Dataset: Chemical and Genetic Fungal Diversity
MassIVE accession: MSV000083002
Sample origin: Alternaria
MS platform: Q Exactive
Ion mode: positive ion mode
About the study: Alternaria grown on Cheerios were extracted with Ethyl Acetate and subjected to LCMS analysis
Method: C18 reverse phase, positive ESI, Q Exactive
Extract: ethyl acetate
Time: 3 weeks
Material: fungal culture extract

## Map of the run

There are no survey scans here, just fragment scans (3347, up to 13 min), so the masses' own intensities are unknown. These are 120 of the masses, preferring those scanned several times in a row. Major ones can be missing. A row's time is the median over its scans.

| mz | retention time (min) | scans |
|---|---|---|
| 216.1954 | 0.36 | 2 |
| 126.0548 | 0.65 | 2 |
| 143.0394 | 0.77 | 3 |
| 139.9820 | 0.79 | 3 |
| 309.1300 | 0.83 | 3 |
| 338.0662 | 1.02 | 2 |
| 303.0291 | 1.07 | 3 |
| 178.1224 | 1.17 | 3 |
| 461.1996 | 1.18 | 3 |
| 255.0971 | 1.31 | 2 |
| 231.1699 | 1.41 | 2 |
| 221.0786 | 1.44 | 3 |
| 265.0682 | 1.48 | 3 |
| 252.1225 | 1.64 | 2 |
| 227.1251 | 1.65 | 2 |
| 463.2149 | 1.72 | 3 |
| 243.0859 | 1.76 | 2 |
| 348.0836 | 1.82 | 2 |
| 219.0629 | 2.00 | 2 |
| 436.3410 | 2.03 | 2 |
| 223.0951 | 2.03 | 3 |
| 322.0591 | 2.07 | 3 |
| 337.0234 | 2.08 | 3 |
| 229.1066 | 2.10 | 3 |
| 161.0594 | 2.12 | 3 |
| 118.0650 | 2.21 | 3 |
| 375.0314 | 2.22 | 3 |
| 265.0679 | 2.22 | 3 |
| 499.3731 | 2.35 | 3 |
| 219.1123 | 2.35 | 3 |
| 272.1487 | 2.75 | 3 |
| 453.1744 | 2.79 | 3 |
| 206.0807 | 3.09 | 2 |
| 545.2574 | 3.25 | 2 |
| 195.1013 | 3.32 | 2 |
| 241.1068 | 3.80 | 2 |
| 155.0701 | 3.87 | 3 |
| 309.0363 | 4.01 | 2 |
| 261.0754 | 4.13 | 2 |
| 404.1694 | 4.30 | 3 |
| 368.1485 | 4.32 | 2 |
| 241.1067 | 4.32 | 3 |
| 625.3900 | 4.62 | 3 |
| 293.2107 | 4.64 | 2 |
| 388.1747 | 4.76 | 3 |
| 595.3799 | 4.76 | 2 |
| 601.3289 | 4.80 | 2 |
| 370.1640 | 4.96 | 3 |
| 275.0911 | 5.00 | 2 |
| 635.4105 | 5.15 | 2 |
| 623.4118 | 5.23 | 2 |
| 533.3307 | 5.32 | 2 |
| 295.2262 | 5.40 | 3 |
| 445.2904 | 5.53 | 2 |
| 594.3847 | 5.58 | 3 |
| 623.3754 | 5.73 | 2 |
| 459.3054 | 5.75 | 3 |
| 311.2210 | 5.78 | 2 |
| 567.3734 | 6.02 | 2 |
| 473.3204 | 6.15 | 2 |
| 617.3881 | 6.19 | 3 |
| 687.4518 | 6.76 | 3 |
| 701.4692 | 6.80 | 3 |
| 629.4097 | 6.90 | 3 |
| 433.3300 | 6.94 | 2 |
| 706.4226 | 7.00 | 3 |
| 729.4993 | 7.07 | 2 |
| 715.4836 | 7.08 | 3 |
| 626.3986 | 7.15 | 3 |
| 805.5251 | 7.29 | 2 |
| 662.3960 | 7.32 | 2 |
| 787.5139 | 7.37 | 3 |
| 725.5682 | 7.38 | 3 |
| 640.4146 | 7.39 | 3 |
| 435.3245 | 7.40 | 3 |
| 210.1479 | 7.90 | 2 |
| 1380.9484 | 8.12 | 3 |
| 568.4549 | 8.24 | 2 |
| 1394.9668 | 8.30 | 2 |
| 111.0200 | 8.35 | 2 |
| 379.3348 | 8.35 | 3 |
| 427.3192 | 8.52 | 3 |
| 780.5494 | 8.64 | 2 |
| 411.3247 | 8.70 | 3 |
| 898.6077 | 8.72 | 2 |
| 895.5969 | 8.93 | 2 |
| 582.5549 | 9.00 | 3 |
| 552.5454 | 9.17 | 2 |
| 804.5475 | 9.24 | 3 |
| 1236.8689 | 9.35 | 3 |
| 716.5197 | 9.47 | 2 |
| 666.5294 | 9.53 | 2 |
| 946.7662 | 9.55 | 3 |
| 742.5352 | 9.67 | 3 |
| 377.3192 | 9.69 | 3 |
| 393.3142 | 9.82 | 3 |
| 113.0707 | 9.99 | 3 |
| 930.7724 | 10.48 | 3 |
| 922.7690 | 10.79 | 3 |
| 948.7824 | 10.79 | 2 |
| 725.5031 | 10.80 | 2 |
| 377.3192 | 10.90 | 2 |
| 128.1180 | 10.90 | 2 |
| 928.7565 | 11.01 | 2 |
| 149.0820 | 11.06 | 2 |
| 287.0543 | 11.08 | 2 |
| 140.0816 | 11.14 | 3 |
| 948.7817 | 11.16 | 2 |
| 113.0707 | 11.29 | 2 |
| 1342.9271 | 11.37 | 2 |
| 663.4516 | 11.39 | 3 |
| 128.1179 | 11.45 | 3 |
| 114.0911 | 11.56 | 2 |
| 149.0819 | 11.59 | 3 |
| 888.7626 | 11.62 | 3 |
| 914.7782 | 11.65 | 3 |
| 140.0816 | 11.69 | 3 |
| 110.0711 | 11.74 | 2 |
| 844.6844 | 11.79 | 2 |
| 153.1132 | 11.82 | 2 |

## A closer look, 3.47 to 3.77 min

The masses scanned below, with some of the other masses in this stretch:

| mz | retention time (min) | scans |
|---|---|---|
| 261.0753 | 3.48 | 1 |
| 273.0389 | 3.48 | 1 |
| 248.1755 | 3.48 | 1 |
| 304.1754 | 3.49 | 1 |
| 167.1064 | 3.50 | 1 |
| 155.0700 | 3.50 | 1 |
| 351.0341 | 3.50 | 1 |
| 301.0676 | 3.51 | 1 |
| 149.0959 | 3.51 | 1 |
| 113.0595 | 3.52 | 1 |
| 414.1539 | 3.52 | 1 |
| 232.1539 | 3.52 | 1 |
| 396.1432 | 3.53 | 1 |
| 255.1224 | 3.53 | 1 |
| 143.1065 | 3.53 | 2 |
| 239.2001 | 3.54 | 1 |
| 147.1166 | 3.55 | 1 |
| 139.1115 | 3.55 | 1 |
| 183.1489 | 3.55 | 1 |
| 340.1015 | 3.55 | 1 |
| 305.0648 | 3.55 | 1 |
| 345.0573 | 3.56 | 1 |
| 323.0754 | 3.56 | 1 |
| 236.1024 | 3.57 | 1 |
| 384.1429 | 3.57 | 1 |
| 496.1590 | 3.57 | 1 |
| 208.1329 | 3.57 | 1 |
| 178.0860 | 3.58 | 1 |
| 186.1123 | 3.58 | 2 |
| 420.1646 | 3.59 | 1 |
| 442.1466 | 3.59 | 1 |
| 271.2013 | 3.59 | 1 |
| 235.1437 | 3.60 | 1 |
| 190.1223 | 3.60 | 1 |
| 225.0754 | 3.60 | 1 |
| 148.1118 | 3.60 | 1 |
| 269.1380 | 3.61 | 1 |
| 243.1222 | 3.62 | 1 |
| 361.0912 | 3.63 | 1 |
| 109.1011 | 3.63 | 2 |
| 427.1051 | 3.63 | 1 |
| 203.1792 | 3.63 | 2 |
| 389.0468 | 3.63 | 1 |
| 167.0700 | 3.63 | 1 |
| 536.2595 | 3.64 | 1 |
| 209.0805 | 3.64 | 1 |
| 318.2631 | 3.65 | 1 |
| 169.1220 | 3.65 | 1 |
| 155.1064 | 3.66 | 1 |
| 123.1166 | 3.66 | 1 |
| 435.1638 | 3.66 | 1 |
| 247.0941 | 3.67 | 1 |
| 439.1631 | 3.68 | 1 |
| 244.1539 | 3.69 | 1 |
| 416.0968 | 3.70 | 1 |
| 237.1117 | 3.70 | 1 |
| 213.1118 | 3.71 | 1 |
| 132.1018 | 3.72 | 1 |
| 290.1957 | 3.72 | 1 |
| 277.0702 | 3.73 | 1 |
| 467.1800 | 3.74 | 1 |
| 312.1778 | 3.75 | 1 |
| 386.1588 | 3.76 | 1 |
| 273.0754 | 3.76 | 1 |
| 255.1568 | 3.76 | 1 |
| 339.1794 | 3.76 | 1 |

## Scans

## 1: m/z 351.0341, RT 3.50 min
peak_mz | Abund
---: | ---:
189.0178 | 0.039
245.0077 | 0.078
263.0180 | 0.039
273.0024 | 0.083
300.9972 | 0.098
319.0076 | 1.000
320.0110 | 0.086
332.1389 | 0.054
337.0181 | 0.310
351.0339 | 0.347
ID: C15H11O10+; most likely C15H10O10 as [M+H]+. No structure assigned.
Fragment ions:
- 337.0181: C14H9O10+ (CH2 lost)
- 351.0339: precursor

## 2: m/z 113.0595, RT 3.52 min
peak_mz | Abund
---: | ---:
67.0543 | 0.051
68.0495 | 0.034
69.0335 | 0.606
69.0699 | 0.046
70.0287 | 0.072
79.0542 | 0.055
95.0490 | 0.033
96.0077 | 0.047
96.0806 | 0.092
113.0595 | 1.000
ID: The ion is C6H9O2+. Possibly formed in the source.
Fragment ions:
- 67.0543: C5H7+ (CH2O2 lost)
- 69.0335: C4H5O+ (C2H4O lost)
- 69.0699: C5H9+ (CO2 lost)
- 95.0490: C6H7O+ (H2O lost)
- 113.0595: precursor

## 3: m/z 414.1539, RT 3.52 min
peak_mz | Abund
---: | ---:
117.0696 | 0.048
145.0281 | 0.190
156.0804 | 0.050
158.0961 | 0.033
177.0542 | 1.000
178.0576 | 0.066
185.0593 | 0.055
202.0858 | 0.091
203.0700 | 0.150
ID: The ion is C22H24NO7+. Likely class: Cinnamic acids and derivatives.
Fragment ions:
- 117.0696: C9H9+
- 145.0281: C9H5O2+
- 156.0804: C11H10N+
- 177.0542: C10H9O3+
- 185.0593: C12H9O2+
- 202.0858: C12H12NO2+
- 203.0700: C12H11O3+

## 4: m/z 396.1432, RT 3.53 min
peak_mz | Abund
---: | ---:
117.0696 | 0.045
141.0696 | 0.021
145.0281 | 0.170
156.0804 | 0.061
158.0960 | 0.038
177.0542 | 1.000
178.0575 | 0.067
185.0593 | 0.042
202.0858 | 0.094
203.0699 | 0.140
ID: Best ion formula, uncertain: C22H22NO6+. Likely class: Cinnamic acids and derivatives.
Fragment ions:
- 117.0696: C9H9+
- 145.0281: C9H5O2+
- 156.0804: C11H10N+
- 177.0542: C10H9O3+
- 185.0593: C12H9O2+
- 202.0858: C12H12NO2+
- 203.0699: C12H11O3+

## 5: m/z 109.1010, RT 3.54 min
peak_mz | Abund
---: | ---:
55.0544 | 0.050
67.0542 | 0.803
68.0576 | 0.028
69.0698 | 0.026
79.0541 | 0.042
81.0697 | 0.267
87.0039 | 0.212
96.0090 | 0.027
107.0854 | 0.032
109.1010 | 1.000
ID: The ion is C8H13+.
Fragment ions:
- 55.0544: C4H7+ (C4H6 lost)
- 67.0542: C5H7+ (C3H6 lost)
- 79.0541: C6H7+ (C2H6 lost)
- 81.0697: C6H9+ (C2H4 lost)
- 109.1010: precursor

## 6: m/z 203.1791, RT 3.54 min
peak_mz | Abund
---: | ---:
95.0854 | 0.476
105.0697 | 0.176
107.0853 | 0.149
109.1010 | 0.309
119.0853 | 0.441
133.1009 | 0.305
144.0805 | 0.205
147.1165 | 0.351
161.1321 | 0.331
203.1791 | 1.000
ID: The ion is C15H23+.
Fragment ions:
- 95.0854: C7H11+
- 105.0697: C8H9+ (C7H14 lost)
- 107.0853: C8H11+ (C7H12 lost)
- 109.1010: C8H13+ (C7H10 lost)
- 119.0853: C9H11+ (C6H12 lost)
- 133.1009: C10H13+ (C5H10 lost)
- 147.1165: C11H15+ (C4H8 lost)
- 161.1321: C12H17+ (C3H6 lost)
- 203.1791: precursor

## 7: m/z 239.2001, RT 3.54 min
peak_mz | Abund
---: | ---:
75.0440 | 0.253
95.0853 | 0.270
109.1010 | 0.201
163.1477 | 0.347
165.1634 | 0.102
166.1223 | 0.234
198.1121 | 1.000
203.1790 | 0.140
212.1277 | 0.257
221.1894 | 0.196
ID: C15H27O2+; most likely C15H26O2 as [M+H]+. No structure assigned.
Fragment ions:
- 75.0440: C3H7O2+
- 95.0853: C7H11+
- 109.1010: C8H13+
- 163.1477: C12H19+ (C3H8O2 lost)
- 165.1634: C12H21+ (C3H6O2 lost)
- 203.1790: C15H23+ (2 H2O lost)
- 221.1894: C15H25O+ (H2O lost)

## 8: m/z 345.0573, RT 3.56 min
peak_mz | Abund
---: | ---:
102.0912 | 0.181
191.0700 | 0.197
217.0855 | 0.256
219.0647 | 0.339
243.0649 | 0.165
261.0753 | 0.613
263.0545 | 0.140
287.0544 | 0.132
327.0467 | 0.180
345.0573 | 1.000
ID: Best ion formula, uncertain: C15H14NaO8+. A better scan would help confirm this.
Chance of each structure for C15H14O8 [M+Na]+:
- 0.19 COc1cc(O)c(C(=O)O)c(C2=CC(=O)OC2(C)CC(=O)O)c1
- 0.09 Altenuic acid IV, COc1cc(O)c(C(=O)O)c(C(=CC(=O)O)C(C)=CC(=O)O)c1
- 0.72 none of these
Fragment ions:
- 191.0700: C11H11O3+
- 217.0855: C13H13O3+
- 219.0647: C12H11O4+
- 243.0649: C14H11O4+
- 261.0753: C14H13O5+ (CHNaO3 lost)
- 263.0545: C13H11O6+ (C2H3NaO2 lost)
- 287.0544: C15H11O6+
- 327.0467: C15H12NaO7+ (H2O lost)
- 345.0573: precursor

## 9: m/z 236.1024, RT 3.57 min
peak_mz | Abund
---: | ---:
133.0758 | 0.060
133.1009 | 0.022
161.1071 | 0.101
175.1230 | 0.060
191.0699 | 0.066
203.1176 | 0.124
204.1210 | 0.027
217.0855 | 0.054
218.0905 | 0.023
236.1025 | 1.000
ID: By mass alone: 161.1071 C10H13N2+, 133.1009 C10H13+, 133.0758 C8H9N2+.

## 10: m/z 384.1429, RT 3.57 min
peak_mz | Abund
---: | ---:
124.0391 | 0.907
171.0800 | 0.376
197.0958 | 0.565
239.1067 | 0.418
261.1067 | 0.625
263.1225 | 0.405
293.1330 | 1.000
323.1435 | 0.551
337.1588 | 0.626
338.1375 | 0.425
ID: The ion is C21H22NO6+.
Fragment ions:
- 124.0391: C6H6NO2+
- 171.0800: C12H11O+
- 197.0958: C14H13O+
- 239.1067: C16H15O2+
- 338.1375: C20H20NO4+ (CH2O2 lost)

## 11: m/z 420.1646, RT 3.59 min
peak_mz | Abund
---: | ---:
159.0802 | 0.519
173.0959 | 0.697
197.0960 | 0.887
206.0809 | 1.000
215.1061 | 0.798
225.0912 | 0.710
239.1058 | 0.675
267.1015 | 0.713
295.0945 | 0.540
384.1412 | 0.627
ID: C21H26NO8+; most likely C21H25NO8 as [M+H]+. No structure assigned.
Fragment ions:
- 159.0802: C11H11O+
- 173.0959: C12H13O+
- 197.0960: C14H13O+
- 206.0809: C11H12NO3+
- 215.1061: C14H15O2+
- 225.0912: C15H13O2+
- 239.1058: C16H15O2+
- 267.1015: C17H15O3+

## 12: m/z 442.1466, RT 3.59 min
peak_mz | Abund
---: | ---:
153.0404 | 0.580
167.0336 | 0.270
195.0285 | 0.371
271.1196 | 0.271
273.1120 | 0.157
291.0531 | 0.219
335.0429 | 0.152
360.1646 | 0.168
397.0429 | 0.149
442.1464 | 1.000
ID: Elutes with scan 11, and the two masses fit one molecule, C21H25NO8, as [M+H]+ there and [M+Na]+ here. That would make the ion C21H25NNaO8+.
Fragment ions:
- 167.0336: C8H7O4+
- 195.0285: C9H7O5+
- 271.1196: C16H17NO3+•
- 273.1120: C16H17O4+
- 442.1464: precursor

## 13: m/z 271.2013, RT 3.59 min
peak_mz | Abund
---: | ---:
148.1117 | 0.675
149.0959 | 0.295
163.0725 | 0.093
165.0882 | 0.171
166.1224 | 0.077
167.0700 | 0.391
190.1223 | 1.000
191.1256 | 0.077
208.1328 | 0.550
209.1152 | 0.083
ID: Ranked ion formulas (unconfirmed): C14H27N2O3+, score 0.76. If right, neutral C14H26N2O3, [M+H]+. Assuming C14H27N2O3+: fragments: 208.1328 C12H18NO2+, 190.1223 C12H16NO+, 166.1224 C10H16NO+, 149.0959 C10H13O+, 148.1117 C10H14N+.

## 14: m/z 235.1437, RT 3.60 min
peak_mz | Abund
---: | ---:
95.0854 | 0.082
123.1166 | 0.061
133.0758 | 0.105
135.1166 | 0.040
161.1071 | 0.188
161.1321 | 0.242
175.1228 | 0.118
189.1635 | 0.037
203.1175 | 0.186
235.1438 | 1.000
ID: Best ion formula, uncertain: C13H19N2O2+.
Fragment ions:
- 95.0854: C7H11+
- 123.1166: C9H15+
- 133.0758: C8H9N2+
- 135.1166: C10H15+
- 161.1071: C10H13N2+ (C3H6O2 lost)
- 161.1321: C12H17+ (CH2N2O2 lost)
- 175.1228: C11H15N2+ (C2H4O2 lost)
- 203.1175: C12H15N2O+ (CH4O lost)
- 235.1438: precursor

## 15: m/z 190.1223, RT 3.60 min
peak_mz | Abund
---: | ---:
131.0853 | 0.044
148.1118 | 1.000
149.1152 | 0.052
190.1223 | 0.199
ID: C12H16NO+; most likely C12H15NO as [M+H]+. No structure assigned.
Fragment ions:
- 131.0853: C10H11+ (C2H5NO lost)
- 148.1118: C10H14N+ (C2H2O lost)
- 190.1223: precursor

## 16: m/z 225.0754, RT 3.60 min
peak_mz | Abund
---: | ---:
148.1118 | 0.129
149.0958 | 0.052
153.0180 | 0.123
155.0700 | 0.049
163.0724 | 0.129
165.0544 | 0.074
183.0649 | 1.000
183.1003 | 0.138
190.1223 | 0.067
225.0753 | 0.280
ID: C11H13O5+; most likely C11H12O5 as [M+H]+. No structure assigned.
Fragment ions:
- 153.0180: C7H5O4+ (C4H8O lost)
- 155.0700: C8H11O3+ (C3H2O2 lost)
- 165.0544: C9H9O3+ (C2H4O2 lost)
- 183.0649: C9H11O4+ (C2H2O lost)
- 225.0753: precursor

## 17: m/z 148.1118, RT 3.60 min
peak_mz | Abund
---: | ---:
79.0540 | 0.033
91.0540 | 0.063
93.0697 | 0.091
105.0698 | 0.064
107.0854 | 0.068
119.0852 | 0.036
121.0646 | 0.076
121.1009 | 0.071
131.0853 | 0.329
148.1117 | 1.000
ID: The ion is C10H14N+.
Fragment ions:
- 79.0540: C6H7+ (C4H7N lost)
- 91.0540: C7H7+ (C3H7N lost)
- 93.0697: C7H9+ (C3H5N lost)
- 105.0698: C8H9+ (C2H5N lost)
- 107.0854: C8H11+ (C2H3N lost)
- 119.0852: C9H11+ (CH3N lost)
- 121.1009: C9H13+ (HCN lost)
- 131.0853: C10H11+ (NH3 lost)
- 148.1117: precursor

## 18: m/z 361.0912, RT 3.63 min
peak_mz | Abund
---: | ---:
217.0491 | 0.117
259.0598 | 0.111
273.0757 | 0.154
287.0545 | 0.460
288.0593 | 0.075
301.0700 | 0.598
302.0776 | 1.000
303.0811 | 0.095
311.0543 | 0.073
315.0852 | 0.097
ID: The ion is C18H17O8+.
Fragment ions:
- 217.0491: C12H9O4+
- 259.0598: C14H11O5+
- 273.0757: C15H13O5+ (C3H4O3 lost)
- 287.0545: C15H11O6+ (C3H6O2 lost)
- 301.0700: C16H13O6+ (C2H4O2 lost)
- 302.0776: C16H14O6+•
- 311.0543: C17H11O6+
- 315.0852: C17H15O6+ (CH2O2 lost)

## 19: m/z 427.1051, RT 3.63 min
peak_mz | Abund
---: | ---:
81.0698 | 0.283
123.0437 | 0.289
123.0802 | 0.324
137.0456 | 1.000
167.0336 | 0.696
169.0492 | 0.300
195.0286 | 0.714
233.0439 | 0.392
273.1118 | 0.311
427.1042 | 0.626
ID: C19H23O9S+; most likely C19H22O9S as [M+H]+. No structure assigned.
Chance of each structure for C19H22O9S [M+H]+:
- 0.13 Cyclosulfoxicurvularin, CC1CCCC2C(C(=O)c3c(O)cc(O)cc3CC(=O)O1)C(O)(C(=O)O)C[S+]2[O-]
- 0.87 none of these
Fragment ions:
- 81.0698: C6H9+
- 123.0437: C7H7O2+
- 123.0802: C8H11O+
- 167.0336: C8H7O4+
- 169.0492: C8H9O4+
- 195.0286: C9H7O5+
- 233.0439: C12H9O5+
- 273.1118: C16H17O4+
- 427.1042: precursor

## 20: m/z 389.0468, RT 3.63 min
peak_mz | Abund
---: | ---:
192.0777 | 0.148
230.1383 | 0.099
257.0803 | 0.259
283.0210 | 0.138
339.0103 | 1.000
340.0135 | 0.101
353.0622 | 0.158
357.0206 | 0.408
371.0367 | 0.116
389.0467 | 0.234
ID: Best ion formula, uncertain: C16H14NaO10+.
Fragment ions:
- 192.0777: C11H12O3+•
- 283.0210: C13H8NaO6+
- 357.0206: C15H10NaO9+ (CH4O lost)
- 371.0367: C16H12NaO9+ (H2O lost)
- 389.0467: precursor

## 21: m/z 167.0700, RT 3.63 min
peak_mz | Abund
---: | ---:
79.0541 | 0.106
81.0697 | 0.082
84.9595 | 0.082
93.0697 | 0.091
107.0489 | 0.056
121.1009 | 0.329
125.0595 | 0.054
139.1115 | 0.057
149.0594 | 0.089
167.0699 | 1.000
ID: C9H11O3+; most likely C9H10O3 as [M+H]+. No structure assigned.
Fragment ions:
- 79.0541: C6H7+ (C3H4O3 lost)
- 81.0697: C6H9+ (C3H2O3 lost)
- 93.0697: C7H9+ (C2H2O3 lost)
- 107.0489: C7H7O+ (C2H4O2 lost)
- 125.0595: C7H9O2+ (C2H2O lost)
- 149.0594: C9H9O2+ (H2O lost)
- 167.0699: precursor

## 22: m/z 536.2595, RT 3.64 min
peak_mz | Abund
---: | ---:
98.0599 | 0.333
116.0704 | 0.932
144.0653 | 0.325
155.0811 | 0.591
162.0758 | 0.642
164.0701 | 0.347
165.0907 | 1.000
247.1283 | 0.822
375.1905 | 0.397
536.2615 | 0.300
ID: By mass alone: 162.0758 C6H12NO4+, 155.0811 C7H11N2O2+, 144.0653 C6H10NO3+, 116.0704 C5H10NO2+, 98.0599 C5H8NO+. Ranked ion formulas (unconfirmed): C26H38N3O9+, score 0.38.

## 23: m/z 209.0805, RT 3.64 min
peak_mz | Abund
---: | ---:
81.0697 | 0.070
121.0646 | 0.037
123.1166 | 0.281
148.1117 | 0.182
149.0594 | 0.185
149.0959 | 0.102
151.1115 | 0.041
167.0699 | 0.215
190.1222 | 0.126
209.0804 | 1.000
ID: The ion is C11H13O4+.

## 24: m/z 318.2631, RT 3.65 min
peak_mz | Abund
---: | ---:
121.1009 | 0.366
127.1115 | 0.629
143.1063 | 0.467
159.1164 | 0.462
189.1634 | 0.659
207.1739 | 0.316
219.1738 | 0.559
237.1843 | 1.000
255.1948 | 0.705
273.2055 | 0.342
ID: C17H36NO4+; most likely C17H32O4 as [M+NH4]+. No structure assigned.
Fragment ions:
- 121.1009: C9H13+
- 127.1115: C8H15O+
- 143.1063: C8H15O2+
- 159.1164: C12H15+
- 189.1634: C14H21+
- 207.1739: C14H23O+
- 219.1738: C15H23O+
- 237.1843: C15H25O2+
- 255.1948: C15H27O3+
- 273.2055: C15H29O4+ (C2H7N lost)

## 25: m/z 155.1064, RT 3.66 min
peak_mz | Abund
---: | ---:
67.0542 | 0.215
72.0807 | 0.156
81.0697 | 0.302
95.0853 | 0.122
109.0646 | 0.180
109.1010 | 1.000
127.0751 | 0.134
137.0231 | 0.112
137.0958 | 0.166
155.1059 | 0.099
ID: C9H15O2+; most likely C9H14O2 as [M+H]+. No structure assigned.
Fragment ions:
- 67.0542: C5H7+ (C4H8O2 lost)
- 81.0697: C6H9+ (C3H6O2 lost)
- 95.0853: C7H11+ (C2H4O2 lost)
- 109.0646: C7H9O+ (C2H6O lost)
- 109.1010: C8H13+ (CH2O2 lost)
- 127.0751: C7H11O2+ (C2H4 lost)
- 137.0958: C9H13O+ (H2O lost)
- 155.1059: precursor

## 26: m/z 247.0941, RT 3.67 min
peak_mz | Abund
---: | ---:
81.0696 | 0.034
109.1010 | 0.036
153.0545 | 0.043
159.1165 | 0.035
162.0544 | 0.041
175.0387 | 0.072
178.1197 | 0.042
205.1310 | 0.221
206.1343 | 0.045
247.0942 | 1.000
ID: Best ion formula, uncertain: C12H16NaO4+. A better scan would help confirm this.

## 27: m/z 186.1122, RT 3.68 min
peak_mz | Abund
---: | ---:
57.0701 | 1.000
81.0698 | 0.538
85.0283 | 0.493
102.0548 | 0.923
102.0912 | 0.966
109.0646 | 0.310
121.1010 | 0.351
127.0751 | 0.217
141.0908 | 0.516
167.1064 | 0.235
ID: The ion is C9H16NO3+.
Fragment ions:
- 57.0701: C4H9+
- 81.0698: C6H9+
- 85.0283: C4H5O2+
- 102.0548: C4H8NO2+ (C5H8O lost)
- 102.0912: C5H12NO+ (C4H4O2 lost)
- 109.0646: C7H9O+ (C2H7NO2 lost)
- 127.0751: C7H11O2+ (C2H5NO lost)
- 141.0908: C8H13O2+ (CH3NO lost)

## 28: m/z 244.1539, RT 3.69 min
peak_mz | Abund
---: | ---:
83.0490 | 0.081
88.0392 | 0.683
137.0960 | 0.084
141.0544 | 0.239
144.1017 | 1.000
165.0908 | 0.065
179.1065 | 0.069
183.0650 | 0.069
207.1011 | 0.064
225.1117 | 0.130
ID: The ion is C12H22NO4+. Likely class: Carboxylic acids and derivatives.
Fragment ions:
- 83.0490: C5H7O+
- 88.0392: C3H6NO2+
- 137.0960: C9H13O+
- 141.0544: C7H9O3+
- 144.1017: C7H14NO2+
- 165.0908: C10H13O2+
- 179.1065: C11H15O2+

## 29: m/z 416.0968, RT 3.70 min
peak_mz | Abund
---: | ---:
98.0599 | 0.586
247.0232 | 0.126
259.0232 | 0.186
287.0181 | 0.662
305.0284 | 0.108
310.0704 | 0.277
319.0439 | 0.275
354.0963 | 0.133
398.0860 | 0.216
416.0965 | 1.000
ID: The ion is C20H18NO9+.
Fragment ions:
- 98.0599: C5H8NO+
- 247.0232: C12H7O6+
- 259.0232: C13H7O6+
- 305.0284: C14H9O8+
- 310.0704: C17H12NO5+
- 319.0439: C15H11O8+ (C5H7NO lost)
- 354.0963: C19H16NO6+ (CH2O3 lost)
- 398.0860: C20H16NO8+ (H2O lost)
- 416.0965: precursor

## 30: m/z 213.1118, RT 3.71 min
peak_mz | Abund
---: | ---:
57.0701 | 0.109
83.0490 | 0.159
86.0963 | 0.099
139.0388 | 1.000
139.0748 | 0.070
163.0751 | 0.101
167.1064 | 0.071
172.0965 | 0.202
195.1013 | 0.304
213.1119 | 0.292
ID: The ion is C11H17O4+.
Fragment ions:
- 57.0701: C4H9+
- 83.0490: C5H7O+
- 139.0388: C7H7O3+ (C4H10O lost)
- 139.0748: C8H11O2+ (C3H6O2 lost)
- 163.0751: C10H11O2+
- 167.1064: C10H15O2+ (CH2O2 lost)
- 195.1013: C11H15O3+ (H2O lost)
- 213.1119: precursor

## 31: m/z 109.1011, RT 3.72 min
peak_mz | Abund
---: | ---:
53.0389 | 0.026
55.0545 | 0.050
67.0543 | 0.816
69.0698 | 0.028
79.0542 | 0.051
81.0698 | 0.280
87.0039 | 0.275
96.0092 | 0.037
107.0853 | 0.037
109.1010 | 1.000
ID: The ion is C8H13+.
Fragment ions:
- 55.0545: C4H7+ (C4H6 lost)
- 67.0543: C5H7+ (C3H6 lost)
- 79.0542: C6H7+ (C2H6 lost)
- 81.0698: C6H9+ (C2H4 lost)
- 109.1010: precursor

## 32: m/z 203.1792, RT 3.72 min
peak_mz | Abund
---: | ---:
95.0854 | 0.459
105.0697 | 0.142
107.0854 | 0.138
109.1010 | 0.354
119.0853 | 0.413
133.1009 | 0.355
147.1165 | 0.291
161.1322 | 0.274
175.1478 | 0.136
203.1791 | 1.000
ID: The ion is C15H23+.
Fragment ions:
- 95.0854: C7H11+
- 105.0697: C8H9+ (C7H14 lost)
- 107.0854: C8H11+ (C7H12 lost)
- 109.1010: C8H13+ (C7H10 lost)
- 119.0853: C9H11+ (C6H12 lost)
- 133.1009: C10H13+ (C5H10 lost)
- 147.1165: C11H15+ (C4H8 lost)
- 161.1322: C12H17+ (C3H6 lost)
- 175.1478: C13H19+ (C2H4 lost)
- 203.1791: precursor

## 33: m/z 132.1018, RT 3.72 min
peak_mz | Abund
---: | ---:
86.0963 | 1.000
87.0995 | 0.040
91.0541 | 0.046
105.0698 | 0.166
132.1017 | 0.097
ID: C6H14NO2+; most likely C6H13NO2 as [M+H]+. No structure assigned. Likely class: Carboxylic acids and derivatives.
Chance of each structure for C6H13NO2 [M+H]+:
- 0.36 Leucine, CC(C)CC(N)C(=O)O
- 0.64 none of these
Fragment ions:
- 86.0963: C5H12N+ (CH2O2 lost)
- 132.1017: precursor

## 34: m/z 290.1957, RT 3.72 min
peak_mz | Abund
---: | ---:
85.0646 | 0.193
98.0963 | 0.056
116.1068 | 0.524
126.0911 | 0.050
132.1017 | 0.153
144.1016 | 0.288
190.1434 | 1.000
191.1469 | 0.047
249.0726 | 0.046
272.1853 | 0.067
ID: C14H28NO5+; most likely C14H27NO5 as [M+H]+. No structure assigned. Likely class: Carboxylic acids and derivatives.
Fragment ions:
- 85.0646: C5H9O+
- 98.0963: C6H12N+
- 116.1068: C6H14NO+
- 126.0911: C7H12NO+
- 132.1017: C6H14NO2+
- 144.1016: C7H14NO2+
- 190.1434: C9H20NO3+
- 272.1853: C14H26NO4+ (H2O lost)

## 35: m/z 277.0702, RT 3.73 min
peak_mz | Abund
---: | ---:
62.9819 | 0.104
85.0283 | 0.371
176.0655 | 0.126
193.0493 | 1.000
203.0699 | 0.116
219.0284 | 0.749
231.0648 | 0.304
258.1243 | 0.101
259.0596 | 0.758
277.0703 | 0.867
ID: The ion is C14H13O6+.
Fragment ions:
- 85.0283: C4H5O2+
- 193.0493: C10H9O4+ (C4H4O2 lost)
- 203.0699: C12H11O3+ (C2H2O3 lost)
- 219.0284: C11H7O5+ (C3H6O lost)
- 231.0648: C13H11O4+ (CH2O2 lost)
- 259.0596: C14H11O5+ (H2O lost)
- 277.0703: precursor

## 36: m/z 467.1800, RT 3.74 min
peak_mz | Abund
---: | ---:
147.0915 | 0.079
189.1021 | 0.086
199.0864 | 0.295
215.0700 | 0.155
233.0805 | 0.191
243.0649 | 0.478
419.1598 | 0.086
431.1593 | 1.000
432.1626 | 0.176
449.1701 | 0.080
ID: C25H27N2O7+; most likely C25H26N2O7 as [M+H]+. No structure assigned.
Fragment ions:
- 147.0915: C9H11N2+
- 189.1021: C11H13N2O+
- 199.0864: C12H11N2O+
- 215.0700: C13H11O3+
- 233.0805: C13H13O4+
- 243.0649: C14H11O4+
- 419.1598: C24H23N2O5+ (CH4O2 lost)
- 431.1593: C25H23N2O5+ (2 H2O lost)
- 449.1701: C25H25N2O6+ (H2O lost)

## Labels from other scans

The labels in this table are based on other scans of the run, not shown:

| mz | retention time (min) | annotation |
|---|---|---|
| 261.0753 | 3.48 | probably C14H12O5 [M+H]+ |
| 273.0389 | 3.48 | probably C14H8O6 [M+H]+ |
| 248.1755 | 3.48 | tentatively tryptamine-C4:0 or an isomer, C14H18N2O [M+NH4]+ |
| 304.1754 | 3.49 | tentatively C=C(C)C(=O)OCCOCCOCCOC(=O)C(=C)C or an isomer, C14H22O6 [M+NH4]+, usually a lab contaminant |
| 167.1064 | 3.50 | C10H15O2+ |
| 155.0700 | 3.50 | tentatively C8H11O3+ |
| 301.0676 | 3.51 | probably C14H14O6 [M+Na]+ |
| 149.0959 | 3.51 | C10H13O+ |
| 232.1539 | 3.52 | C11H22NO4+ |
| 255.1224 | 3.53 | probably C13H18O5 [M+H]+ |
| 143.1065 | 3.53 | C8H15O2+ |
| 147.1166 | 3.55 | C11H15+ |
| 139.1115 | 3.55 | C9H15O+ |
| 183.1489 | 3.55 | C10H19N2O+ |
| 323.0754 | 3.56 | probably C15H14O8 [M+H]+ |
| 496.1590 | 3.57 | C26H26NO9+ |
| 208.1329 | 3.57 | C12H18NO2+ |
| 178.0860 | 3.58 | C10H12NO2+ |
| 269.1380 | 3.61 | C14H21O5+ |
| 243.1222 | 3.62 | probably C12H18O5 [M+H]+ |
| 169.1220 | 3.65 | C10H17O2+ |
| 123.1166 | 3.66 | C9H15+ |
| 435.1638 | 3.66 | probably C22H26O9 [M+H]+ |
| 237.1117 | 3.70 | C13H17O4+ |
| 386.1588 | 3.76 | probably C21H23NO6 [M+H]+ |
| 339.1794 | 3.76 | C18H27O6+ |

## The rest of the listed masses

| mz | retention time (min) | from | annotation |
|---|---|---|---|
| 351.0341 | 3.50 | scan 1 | probably C15H10O10 [M+H]+ |
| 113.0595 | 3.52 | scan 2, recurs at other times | C6H9O2+ (perhaps background, or a peak's tail) |
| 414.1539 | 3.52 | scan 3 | C22H24NO7+ |
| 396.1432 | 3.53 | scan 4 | tentatively C22H22NO6+ |
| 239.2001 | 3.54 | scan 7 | probably C15H26O2 [M+H]+ |
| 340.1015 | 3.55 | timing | probably [M+NH4]+ of the molecule that gives 323.0754 (C15H14O8) |
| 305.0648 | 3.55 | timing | probably [M+H-H2O]+ of the molecule that gives 323.0754 (C15H14O8) |
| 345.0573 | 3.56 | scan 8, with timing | probably [M+Na]+ of the molecule that gives 323.0754 (C15H14O8) |
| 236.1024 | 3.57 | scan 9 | not assigned |
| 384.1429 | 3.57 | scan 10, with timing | probably [M+H-2H2O]+ of the molecule that gives 420.1646 (C21H25NO8) |
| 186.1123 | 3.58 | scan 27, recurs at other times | C9H16NO3+ (perhaps background, or a peak's tail) |
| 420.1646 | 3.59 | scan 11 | probably C21H25NO8 [M+H]+ |
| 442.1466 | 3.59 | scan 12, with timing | probably [M+Na]+ of the molecule that gives 420.1646 (C21H25NO8) |
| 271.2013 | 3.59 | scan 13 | not assigned |
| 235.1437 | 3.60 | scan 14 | tentatively C13H19N2O2+ |
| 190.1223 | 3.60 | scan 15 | probably C12H15NO [M+H]+ |
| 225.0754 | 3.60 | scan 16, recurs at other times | probably C11H12O5 [M+H]+ (perhaps background, or a peak's tail) |
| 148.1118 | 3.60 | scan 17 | C10H14N+ |
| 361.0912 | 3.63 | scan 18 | C18H17O8+ |
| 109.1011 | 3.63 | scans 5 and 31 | C8H13+ |
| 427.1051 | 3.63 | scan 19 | probably C19H22O9S [M+H]+ |
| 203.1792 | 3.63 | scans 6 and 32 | C15H23+ |
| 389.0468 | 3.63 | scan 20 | tentatively C16H14NaO10+ |
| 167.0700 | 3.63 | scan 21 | probably C9H10O3 [M+H]+ |
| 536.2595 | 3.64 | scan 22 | not assigned |
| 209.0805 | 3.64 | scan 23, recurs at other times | probably C11H13O4+ (perhaps background, or a peak's tail) |
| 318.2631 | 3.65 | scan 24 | probably C17H32O4 [M+NH4]+ |
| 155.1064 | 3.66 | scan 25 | probably C9H14O2 [M+H]+ |
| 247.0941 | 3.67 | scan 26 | tentatively C12H16NaO4+ |
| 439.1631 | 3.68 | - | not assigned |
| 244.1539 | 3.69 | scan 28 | C12H22NO4+ |
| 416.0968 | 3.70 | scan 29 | C20H18NO9+ |
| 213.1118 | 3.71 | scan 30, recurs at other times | C11H17O4+ (perhaps background, or a peak's tail) |
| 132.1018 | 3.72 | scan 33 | probably C6H13NO2 [M+H]+ |
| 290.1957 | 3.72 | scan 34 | probably C14H27NO5 [M+H]+ |
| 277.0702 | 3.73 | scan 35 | C14H13O6+ |
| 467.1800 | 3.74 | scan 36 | probably C25H26N2O7 [M+H]+ |
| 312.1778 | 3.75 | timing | probably [M+Na]+ of the molecule that gives 290.1957 (C14H27NO5) |
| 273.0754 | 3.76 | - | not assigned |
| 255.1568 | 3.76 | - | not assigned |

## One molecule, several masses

- At 3.56 min, 4 masses probably come from one molecule, C15H14O8: 323.0754 [M+H]+, 345.0573 [M+Na]+, 340.1015 [M+NH4]+ and 305.0648 [M+H-H2O]+.
- At 3.59 min, 3 masses probably come from one molecule, C21H25NO8: 420.1646 [M+H]+, 442.1466 [M+Na]+ and 384.1429 [M+H-2H2O]+.
- At 3.72 min, 2 masses probably come from one molecule, C14H27NO5: 290.1957 [M+H]+ and 312.1778 [M+Na]+.